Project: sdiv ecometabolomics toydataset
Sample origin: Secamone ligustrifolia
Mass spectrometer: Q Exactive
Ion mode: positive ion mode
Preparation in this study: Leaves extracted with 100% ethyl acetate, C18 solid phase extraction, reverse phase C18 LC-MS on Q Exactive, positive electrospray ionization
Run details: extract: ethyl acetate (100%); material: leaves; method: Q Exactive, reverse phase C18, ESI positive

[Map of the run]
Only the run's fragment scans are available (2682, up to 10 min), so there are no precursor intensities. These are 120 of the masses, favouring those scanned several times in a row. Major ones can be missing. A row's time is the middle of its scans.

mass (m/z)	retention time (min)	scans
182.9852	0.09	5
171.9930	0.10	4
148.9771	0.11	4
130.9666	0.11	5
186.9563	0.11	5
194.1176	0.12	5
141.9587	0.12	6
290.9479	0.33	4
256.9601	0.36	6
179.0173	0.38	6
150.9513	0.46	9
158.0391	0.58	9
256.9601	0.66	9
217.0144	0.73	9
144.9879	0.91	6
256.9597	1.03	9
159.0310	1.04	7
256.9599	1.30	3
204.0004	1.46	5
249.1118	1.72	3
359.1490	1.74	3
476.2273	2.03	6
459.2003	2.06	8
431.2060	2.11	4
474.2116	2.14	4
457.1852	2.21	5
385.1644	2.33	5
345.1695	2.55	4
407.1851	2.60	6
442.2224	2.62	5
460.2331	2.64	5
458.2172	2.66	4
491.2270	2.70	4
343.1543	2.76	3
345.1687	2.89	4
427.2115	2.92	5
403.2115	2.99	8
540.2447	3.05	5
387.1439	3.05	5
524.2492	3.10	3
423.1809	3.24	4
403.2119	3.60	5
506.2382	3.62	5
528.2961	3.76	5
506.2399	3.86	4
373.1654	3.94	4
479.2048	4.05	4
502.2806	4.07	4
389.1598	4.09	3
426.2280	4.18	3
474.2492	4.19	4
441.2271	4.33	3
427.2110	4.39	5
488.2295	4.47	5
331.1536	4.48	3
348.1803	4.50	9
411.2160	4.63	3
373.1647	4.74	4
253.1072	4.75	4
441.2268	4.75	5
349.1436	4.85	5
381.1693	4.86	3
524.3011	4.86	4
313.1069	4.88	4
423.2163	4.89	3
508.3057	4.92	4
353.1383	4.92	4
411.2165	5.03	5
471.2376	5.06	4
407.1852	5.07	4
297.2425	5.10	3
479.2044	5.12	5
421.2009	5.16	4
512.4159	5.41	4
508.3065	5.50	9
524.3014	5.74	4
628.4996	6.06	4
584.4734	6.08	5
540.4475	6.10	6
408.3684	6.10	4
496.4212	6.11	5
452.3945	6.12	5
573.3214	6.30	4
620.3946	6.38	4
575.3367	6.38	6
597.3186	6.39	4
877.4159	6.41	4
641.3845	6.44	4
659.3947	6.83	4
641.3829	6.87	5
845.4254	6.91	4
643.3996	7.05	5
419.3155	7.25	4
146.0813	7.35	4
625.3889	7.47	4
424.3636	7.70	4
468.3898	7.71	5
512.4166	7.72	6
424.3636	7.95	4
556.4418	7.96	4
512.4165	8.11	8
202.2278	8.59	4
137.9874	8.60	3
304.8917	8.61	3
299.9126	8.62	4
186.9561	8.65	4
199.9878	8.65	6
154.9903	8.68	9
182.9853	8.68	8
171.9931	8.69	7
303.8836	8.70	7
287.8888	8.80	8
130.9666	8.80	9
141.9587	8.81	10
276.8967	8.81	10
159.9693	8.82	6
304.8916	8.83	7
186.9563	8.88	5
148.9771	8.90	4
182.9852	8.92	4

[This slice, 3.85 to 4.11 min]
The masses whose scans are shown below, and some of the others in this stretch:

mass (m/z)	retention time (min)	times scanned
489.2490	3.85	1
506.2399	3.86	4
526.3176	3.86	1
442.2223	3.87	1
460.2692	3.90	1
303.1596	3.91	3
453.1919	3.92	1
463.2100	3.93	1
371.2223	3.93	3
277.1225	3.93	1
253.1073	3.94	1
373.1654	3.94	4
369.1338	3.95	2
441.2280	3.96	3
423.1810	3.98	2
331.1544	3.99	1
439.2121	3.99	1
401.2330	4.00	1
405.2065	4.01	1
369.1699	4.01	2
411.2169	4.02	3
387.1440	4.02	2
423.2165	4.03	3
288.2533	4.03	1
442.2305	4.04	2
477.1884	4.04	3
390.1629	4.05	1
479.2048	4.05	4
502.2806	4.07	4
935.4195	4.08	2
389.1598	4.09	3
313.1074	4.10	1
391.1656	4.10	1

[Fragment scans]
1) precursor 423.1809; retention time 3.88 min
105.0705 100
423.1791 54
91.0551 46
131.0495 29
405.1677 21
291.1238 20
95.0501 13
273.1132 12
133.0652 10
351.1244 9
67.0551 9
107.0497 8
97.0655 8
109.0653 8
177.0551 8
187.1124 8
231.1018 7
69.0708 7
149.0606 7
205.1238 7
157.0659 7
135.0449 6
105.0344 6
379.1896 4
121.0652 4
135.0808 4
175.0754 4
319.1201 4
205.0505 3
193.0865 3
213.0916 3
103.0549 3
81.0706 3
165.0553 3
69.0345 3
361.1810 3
Formula candidates: C25H27O6+, score 0.83. Under C25H27O6+: fragment formulas: 351.1244 C21H19O5+, 291.1238 C16H19O5+, 273.1132 C16H17O4+, 231.1018 C14H15O3+, 205.1238 C13H17O2+, 187.1124 C13H15O+, 177.0551 C10H9O3+, 157.0659 C11H9O+, 149.0606 C9H9O2+, 135.0449 C8H7O2+, 133.0652 C9H9O+, 131.0495 C9H7O+, 109.0653 C7H9O+, 107.0497 C7H7O+, 105.0705 C8H9+, 105.0344 C7H5O+, 97.0655 C6H9O+, 95.0501 C6H7O+, 91.0551 C7H7+, 69.0708 C5H9+, 67.0551 C5H7+. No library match.

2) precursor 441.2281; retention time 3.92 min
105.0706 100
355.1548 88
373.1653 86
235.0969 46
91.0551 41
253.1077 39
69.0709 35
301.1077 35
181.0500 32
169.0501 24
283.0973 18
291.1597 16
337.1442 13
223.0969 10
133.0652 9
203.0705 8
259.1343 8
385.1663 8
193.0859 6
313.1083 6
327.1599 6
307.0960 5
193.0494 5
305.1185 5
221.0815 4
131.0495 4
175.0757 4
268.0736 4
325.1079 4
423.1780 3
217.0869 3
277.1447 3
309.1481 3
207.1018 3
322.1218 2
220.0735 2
C26H33O6+; most likely C26H32O6 as [M+H]+. No structure assigned.
Peak formulas, by exact mass: 69.0709 = C5H9+ | 91.0551 = C7H7+ | 105.0706 = C8H9+ | 131.0495 = C9H7O+ | 133.0652 = C9H9O+ | 169.0501 = C8H9O4+ | 181.0500 = C9H9O4+ | 193.0494 = C10H9O4+ | 193.0859 = C11H13O3+ | 203.0705 = C12H11O3+ | 221.0815 = C12H13O4+ | 223.0969 = C12H15O4+ | 235.0969 = C13H15O4+ | 253.1077 = C13H17O5+ (C13H16O lost) | 259.1343 = C16H19O3+ (C10H14O3 lost) | 283.0973 = C17H15O4+ (C9H18O2 lost) | 291.1597 = C17H23O4+ (C9H10O2 lost) | 301.1077 = C17H17O5+ (C9H16O lost) | 313.1083 = C18H17O5+ (C8H16O lost) | 327.1599 = C20H23O4+ (C6H10O2 lost) | 337.1442 = C21H21O4+ (C5H12O2 lost) | 355.1548 = C21H23O5+ (C5H10O lost) | 373.1653 = C21H25O6+ (C5H8 lost) | 385.1663 = C22H25O6+ (C4H8 lost)

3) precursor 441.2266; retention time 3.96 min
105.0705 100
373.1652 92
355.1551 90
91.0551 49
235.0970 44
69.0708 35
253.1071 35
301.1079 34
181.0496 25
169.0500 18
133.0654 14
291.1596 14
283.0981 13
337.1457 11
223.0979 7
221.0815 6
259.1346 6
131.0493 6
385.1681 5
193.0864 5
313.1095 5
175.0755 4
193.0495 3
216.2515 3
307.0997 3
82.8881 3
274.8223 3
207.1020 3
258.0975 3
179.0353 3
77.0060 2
C26H33O6+; most likely C26H32O6 as [M+H]+. No structure assigned.
Peak formulas, by exact mass: 69.0708 = C5H9+ | 91.0551 = C7H7+ | 105.0705 = C8H9+ | 131.0493 = C9H7O+ | 133.0654 = C9H9O+ | 169.0500 = C8H9O4+ | 181.0496 = C9H9O4+ | 193.0864 = C11H13O3+ | 221.0815 = C12H13O4+ | 223.0979 = C12H15O4+ | 235.0970 = C13H15O4+ | 253.1071 = C13H17O5+ (C13H16O lost) | 259.1346 = C16H19O3+ (C10H14O3 lost) | 283.0981 = C17H15O4+ (C9H18O2 lost) | 291.1596 = C17H23O4+ (C9H10O2 lost) | 301.1079 = C17H17O5+ (C9H16O lost) | 313.1095 = C18H17O5+ (C8H16O lost) | 337.1457 = C21H21O4+ (C5H12O2 lost) | 355.1551 = C21H23O5+ (C5H10O lost) | 373.1652 = C21H25O6+ (C5H8 lost)

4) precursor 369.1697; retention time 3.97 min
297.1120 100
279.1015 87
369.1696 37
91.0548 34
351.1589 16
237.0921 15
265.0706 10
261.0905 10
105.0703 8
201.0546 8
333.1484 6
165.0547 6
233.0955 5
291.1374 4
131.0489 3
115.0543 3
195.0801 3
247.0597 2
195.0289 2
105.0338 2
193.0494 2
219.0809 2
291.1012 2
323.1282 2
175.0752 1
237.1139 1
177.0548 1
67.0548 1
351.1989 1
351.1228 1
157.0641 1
The ion is C22H25O5+.

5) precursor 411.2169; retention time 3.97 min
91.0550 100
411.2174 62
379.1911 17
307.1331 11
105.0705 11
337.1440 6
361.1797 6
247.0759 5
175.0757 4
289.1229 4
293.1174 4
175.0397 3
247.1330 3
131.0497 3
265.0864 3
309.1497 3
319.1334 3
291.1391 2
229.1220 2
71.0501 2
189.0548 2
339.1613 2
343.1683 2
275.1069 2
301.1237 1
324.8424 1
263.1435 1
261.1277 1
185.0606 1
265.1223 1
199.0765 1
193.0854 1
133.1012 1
The ion is C25H31O5+.
Peak formulas, by exact mass: 91.0550 = C7H7+ | 105.0705 = C8H9+ | 175.0757 = C11H11O2+ | 293.1174 = C19H17O3+ (C6H14O2 lost) | 307.1331 = C20H19O3+ (C5H12O2 lost) | 337.1440 = C21H21O4+ (C4H10O lost) | 379.1911 = C24H27O4+ (CH4O lost) | 411.2174 = precursor

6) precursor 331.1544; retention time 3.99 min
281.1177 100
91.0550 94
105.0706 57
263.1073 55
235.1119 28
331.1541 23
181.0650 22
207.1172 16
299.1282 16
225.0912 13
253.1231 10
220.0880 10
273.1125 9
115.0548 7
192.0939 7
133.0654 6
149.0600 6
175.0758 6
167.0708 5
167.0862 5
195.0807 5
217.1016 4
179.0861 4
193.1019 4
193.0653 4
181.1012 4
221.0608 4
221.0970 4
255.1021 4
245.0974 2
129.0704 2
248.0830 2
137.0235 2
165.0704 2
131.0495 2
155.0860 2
C19H23O5+; most likely C19H22O5 as [M+H]+. No structure assigned.
Peak formulas, by exact mass: 91.0550 = C7H7+ | 105.0706 = C8H9+ | 115.0548 = C9H7+ | 133.0654 = C9H9O+ (C10H14O4 lost) | 149.0600 = C9H9O2+ (C10H14O3 lost) | 167.0708 = C9H11O3+ (C10H12O2 lost) | 167.0862 = C13H11+ (C6H12O5 lost) | 175.0758 = C11H11O2+ (C8H12O3 lost) | 179.0861 = C14H11+ (C5H12O5 lost) | 181.0650 = C13H9O+ (C6H14O4 lost) | 181.1012 = C14H13+ (C5H10O5 lost) | 193.1019 = C15H13+ (C4H10O5 lost) | 195.0807 = C14H11O+ (C5H12O4 lost) | 207.1172 = C16H15+ (C3H8O5 lost) | 217.1016 = C17H13+ | 225.0912 = C15H13O2+ (C4H10O3 lost) | 235.1119 = C17H15O+ | 253.1231 = C17H17O2+ (C2H6O3 lost) | 263.1073 = C18H15O2+ | 273.1125 = C16H17O4+ (C3H6O lost) | 281.1177 = C18H17O3+ | 299.1282 = C18H19O4+ (CH4O lost) | 331.1541 = precursor

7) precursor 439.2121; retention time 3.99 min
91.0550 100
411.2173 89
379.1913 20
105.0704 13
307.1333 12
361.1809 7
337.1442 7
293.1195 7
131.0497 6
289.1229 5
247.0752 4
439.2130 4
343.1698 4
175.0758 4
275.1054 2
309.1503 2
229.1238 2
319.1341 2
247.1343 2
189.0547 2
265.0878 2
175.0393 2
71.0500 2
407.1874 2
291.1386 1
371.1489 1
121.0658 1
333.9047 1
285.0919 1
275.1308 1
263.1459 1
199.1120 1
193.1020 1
Ion formula probably C26H31O6+. A better scan would help confirm this.
Peak formulas, by exact mass: 91.0550 = C7H7+ | 105.0704 = C8H9+ | 131.0497 = C9H7O+ | 289.1229 = C20H17O2+ (C6H14O4 lost) | 293.1195 = C19H17O3+ (C7H14O3 lost) | 307.1333 = C20H19O3+ (C6H12O3 lost) | 337.1442 = C21H21O4+ (C5H10O2 lost) | 361.1809 = C24H25O3+ (C2H6O3 lost) | 379.1913 = C24H27O4+ (C2H4O2 lost) | 411.2173 = C25H31O5+ (CO lost) | 439.2130 = precursor

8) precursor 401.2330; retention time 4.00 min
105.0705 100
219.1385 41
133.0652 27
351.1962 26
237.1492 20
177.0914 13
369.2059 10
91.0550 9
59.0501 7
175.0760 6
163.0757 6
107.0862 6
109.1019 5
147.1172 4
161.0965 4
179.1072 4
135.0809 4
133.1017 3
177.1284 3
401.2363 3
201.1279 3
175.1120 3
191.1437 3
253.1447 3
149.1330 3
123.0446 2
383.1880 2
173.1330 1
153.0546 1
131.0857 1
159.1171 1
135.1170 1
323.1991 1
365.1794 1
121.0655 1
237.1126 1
C24H33O5+; most likely C24H32O5 as [M+H]+. No structure assigned.
Peak formulas, by exact mass: 59.0501 = C3H7O+ | 91.0550 = C7H7+ | 105.0705 = C8H9+ | 107.0862 = C8H11+ | 109.1019 = C8H13+ | 133.0652 = C9H9O+ | 147.1172 = C11H15+ | 161.0965 = C11H13O+ | 163.0757 = C10H11O2+ | 175.0760 = C11H11O2+ | 177.0914 = C11H13O2+ | 219.1385 = C14H19O2+ (C10H14O3 lost) | 237.1492 = C14H21O3+ (C10H12O2 lost) | 351.1962 = C23H27O3+ | 401.2363 = precursor

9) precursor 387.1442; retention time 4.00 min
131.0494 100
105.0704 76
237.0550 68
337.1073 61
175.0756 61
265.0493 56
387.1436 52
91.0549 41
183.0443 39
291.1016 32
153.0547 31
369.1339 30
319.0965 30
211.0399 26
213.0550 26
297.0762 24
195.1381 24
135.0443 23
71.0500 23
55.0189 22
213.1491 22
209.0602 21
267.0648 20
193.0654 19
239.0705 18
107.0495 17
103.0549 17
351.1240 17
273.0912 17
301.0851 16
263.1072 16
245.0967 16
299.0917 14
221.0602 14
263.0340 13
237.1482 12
The ion is C21H23O7+.
Peak formulas, by exact mass: 55.0189 = C3H3O+ | 71.0500 = C4H7O+ | 91.0549 = C7H7+ | 103.0549 = C8H7+ | 105.0704 = C8H9+ | 107.0495 = C7H7O+ | 131.0494 = C9H7O+ | 135.0443 = C8H7O2+ | 153.0547 = C8H9O3+ | 175.0756 = C11H11O2+ | 183.0443 = C12H7O2+ | 193.0654 = C14H9O+ (C7H14O6 lost) | 209.0602 = C14H9O2+ (C7H14O5 lost) | 211.0399 = C13H7O3+ (C8H16O4 lost) | 213.0550 = C13H9O3+ (C8H14O4 lost) | 221.0602 = C15H9O2+ (C6H14O5 lost) | 237.0550 = C15H9O3+ (C6H14O4 lost) | 239.0705 = C15H11O3+ (C6H12O4 lost) | 245.0967 = C18H13O+ | 263.1072 = C18H15O2+ (C3H8O5 lost) | 273.0912 = C19H13O2+ | 291.1016 = C19H15O3+ | 297.0762 = C17H13O5+ (C4H10O2 lost) | 299.0917 = C17H15O5+ (C4H8O2 lost) | 319.0965 = C20H15O4+ | 337.1073 = C20H17O5+ | 351.1240 = C21H19O5+ (2 H2O lost) | 369.1339 = C21H21O6+ (H2O lost) | 387.1436 = precursor

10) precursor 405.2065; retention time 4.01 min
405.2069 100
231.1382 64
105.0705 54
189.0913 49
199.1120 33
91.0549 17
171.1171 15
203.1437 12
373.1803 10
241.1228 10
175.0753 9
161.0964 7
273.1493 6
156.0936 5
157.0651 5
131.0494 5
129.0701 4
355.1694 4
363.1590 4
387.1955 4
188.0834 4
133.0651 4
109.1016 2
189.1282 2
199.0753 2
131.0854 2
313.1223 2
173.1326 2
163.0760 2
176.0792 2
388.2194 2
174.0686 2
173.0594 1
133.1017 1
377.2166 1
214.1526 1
Ion formula probably C26H29O4+.
Peak formulas, by exact mass: 91.0549 = C7H7+ | 105.0705 = C8H9+ | 129.0701 = C10H9+ | 131.0494 = C9H7O+ | 133.0651 = C9H9O+ | 157.0651 = C11H9O+ | 161.0964 = C11H13O+ | 171.1171 = C13H15+ | 175.0753 = C11H11O2+ | 189.0913 = C12H13O2+ | 199.1120 = C14H15O+ | 203.1437 = C14H19O+ | 231.1382 = C15H19O2+ (C11H10O2 lost) | 241.1228 = C16H17O2+ (C10H12O2 lost) | 273.1493 = C17H21O3+ (C9H8O lost) | 355.1694 = C25H23O2+ | 373.1803 = C25H25O3+ (CH4O lost) | 387.1955 = C26H27O3+ (H2O lost) | 405.2069 = precursor

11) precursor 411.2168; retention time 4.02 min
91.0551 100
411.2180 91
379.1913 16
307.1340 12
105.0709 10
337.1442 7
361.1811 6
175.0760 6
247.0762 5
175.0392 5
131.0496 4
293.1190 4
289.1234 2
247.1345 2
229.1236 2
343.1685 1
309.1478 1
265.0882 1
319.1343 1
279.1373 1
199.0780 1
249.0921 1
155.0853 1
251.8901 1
The ion is C25H31O5+.
Peak formulas, by exact mass: 91.0551 = C7H7+ | 105.0709 = C8H9+ | 131.0496 = C9H7O+ | 175.0392 = C10H7O3+ | 175.0760 = C11H11O2+ | 307.1340 = C20H19O3+ (C5H12O2 lost) | 337.1442 = C21H21O4+ (C4H10O lost) | 361.1811 = C24H25O3+ | 379.1913 = C24H27O4+ (CH4O lost) | 411.2180 = precursor

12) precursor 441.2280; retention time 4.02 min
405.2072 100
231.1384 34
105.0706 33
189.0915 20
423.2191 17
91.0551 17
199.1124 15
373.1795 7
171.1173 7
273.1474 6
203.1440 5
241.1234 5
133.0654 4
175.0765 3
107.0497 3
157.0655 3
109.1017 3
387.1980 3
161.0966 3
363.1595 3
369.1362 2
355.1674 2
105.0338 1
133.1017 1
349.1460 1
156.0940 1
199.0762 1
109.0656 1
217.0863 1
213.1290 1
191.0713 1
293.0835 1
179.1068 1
Ion formula probably C26H33O6+.
Peak formulas, by exact mass: 91.0551 = C7H7+ | 105.0706 = C8H9+ | 171.1173 = C13H15+ | 189.0915 = C12H13O2+ | 199.1124 = C14H15O+ | 203.1440 = C14H19O+ | 231.1384 = C15H19O2+ | 241.1234 = C16H17O2+ | 405.2072 = C26H29O4+ (2 H2O lost) | 423.2191 = C26H31O5+ (H2O lost)

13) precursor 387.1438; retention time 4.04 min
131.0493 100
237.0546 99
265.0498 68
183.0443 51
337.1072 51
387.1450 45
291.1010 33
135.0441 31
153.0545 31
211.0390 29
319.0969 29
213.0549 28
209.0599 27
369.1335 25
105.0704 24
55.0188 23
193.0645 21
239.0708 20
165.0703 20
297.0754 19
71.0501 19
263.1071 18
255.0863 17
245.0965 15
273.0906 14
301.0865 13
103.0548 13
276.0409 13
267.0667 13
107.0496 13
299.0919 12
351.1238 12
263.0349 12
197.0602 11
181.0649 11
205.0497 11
C21H23O7+; most likely C21H22O7 as [M+H]+. No structure assigned.
Peak formulas, by exact mass: 55.0188 = C3H3O+ | 71.0501 = C4H7O+ | 103.0548 = C8H7+ | 105.0704 = C8H9+ | 107.0496 = C7H7O+ | 131.0493 = C9H7O+ | 135.0441 = C8H7O2+ | 153.0545 = C8H9O3+ | 165.0703 = C13H9+ | 181.0649 = C13H9O+ | 183.0443 = C12H7O2+ | 197.0602 = C13H9O2+ (C8H14O5 lost) | 205.0497 = C11H9O4+ (C10H14O3 lost) | 209.0599 = C14H9O2+ (C7H14O5 lost) | 211.0390 = C13H7O3+ (C8H16O4 lost) | 213.0549 = C13H9O3+ (C8H14O4 lost) | 237.0546 = C15H9O3+ (C6H14O4 lost) | 239.0708 = C15H11O3+ (C6H12O4 lost) | 245.0965 = C18H13O+ | 255.0863 = C12H15O6+ (C9H8O lost) | 263.1071 = C18H15O2+ (C3H8O5 lost) | 267.0667 = C16H11O4+ (C5H12O3 lost) | 299.0919 = C17H15O5+ (C4H8O2 lost) | 301.0865 = C20H13O3+ | 319.0969 = C20H15O4+ | 337.1072 = C20H17O5+ | 351.1238 = C21H19O5+ (2 H2O lost) | 369.1335 = C21H21O6+ (H2O lost) | 387.1450 = precursor

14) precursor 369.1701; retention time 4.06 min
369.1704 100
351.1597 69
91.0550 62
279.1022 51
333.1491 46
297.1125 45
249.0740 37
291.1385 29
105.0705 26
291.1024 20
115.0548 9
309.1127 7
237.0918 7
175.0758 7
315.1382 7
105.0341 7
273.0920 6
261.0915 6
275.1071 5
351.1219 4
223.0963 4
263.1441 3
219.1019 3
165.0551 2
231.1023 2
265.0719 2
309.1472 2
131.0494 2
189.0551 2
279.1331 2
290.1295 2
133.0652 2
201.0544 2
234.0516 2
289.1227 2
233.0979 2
The ion is C22H25O5+.
Peak formulas, by exact mass: 91.0550 = C7H7+ | 105.0341 = C7H5O+ | 105.0705 = C8H9+ | 115.0548 = C9H7+ | 175.0758 = C11H11O2+ (C11H14O3 lost) | 237.0918 = C16H13O2+ (C6H12O3 lost) | 263.1441 = C19H19O+ (C3H6O4 lost) | 273.0920 = C19H13O2+ | 275.1071 = C19H15O2+ | 279.1022 = C18H15O3+ (C4H10O2 lost) | 291.1024 = C19H15O3+ | 291.1385 = C20H19O2+ (C2H6O3 lost) | 297.1125 = C18H17O4+ (C4H8O lost) | 309.1127 = C19H17O4+ (C3H8O lost) | 315.1382 = C22H19O2+ (3 H2O lost) | 333.1491 = C22H21O3+ (2 H2O lost) | 351.1597 = C22H23O4+ (H2O lost) | 369.1704 = precursor

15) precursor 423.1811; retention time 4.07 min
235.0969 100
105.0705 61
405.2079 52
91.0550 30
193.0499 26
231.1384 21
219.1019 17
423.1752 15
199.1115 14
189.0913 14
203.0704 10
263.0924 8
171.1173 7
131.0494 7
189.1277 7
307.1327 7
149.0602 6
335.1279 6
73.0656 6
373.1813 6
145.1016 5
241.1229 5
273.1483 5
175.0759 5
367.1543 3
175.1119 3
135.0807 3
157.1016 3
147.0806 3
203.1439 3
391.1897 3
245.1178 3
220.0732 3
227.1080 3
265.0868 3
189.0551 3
Ion formula probably C25H27O6+. A better scan would help confirm this.
Peak formulas, by exact mass: 73.0656 = C4H9O+ | 91.0550 = C7H7+ | 105.0705 = C8H9+ | 131.0494 = C9H7O+ | 145.1016 = C11H13+ | 149.0602 = C9H9O2+ | 171.1173 = C13H15+ | 175.0759 = C11H11O2+ | 189.0913 = C12H13O2+ | 189.1277 = C13H17O+ | 193.0499 = C10H9O4+ | 203.0704 = C12H11O3+ | 219.1019 = C13H15O3+ | 231.1384 = C15H19O2+ (C10H8O4 lost) | 235.0969 = C13H15O4+ (C12H12O2 lost) | 241.1229 = C16H17O2+ (C9H10O4 lost) | 263.0924 = C14H15O5+ (C11H12O lost) | 335.1279 = C21H19O4+ (C4H8O2 lost)

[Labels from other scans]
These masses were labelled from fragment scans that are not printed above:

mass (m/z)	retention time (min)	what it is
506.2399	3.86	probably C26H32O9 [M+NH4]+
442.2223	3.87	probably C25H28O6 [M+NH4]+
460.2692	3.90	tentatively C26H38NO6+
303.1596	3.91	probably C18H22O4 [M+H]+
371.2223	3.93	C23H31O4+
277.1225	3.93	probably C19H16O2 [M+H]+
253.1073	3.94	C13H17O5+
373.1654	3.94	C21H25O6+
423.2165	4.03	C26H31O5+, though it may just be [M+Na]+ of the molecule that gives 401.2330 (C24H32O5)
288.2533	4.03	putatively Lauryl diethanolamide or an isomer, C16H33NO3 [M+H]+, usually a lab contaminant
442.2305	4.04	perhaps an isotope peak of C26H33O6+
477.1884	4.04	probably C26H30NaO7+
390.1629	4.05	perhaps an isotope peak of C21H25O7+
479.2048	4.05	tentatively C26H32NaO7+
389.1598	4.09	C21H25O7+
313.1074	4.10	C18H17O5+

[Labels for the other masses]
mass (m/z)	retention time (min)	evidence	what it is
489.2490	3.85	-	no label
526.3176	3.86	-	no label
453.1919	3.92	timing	probably [M+H-2H2O]+ of the molecule that gives 506.2399 (C26H32O9)
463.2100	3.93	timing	probably [M+Na]+ of the molecule that gives 441.2280 (C26H32O6)
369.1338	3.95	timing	probably [M+H-H2O]+ of the molecule that gives 387.1440 (C21H22O7)
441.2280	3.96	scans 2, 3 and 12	probably C26H32O6 [M+H]+
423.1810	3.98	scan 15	tentatively C25H27O6+
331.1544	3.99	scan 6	probably C19H22O5 [M+H]+
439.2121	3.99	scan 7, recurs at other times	tentatively C26H31O6+ (perhaps background, or a peak's tail)
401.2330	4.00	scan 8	probably C24H32O5 [M+H]+
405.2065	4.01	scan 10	tentatively C26H29O4+
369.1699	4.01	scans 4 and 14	probably C22H25O5+
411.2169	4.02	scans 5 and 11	C25H31O5+
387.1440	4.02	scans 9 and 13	probably C21H22O7 [M+H]+
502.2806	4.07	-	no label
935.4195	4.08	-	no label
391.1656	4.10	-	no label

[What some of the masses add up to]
- At 3.86 min, 2 masses probably come from one molecule, C26H32O9: 506.2399 [M+NH4]+ and 453.1919 [M+H-2H2O]+.
- At 3.96 min, 2 masses probably come from one molecule, C26H32O6: 441.2280 [M+H]+ and 463.2100 [M+Na]+.
- At 4.02 min, 2 masses probably come from one molecule, C21H22O7: 387.1440 [M+H]+ and 369.1338 [M+H-H2O]+.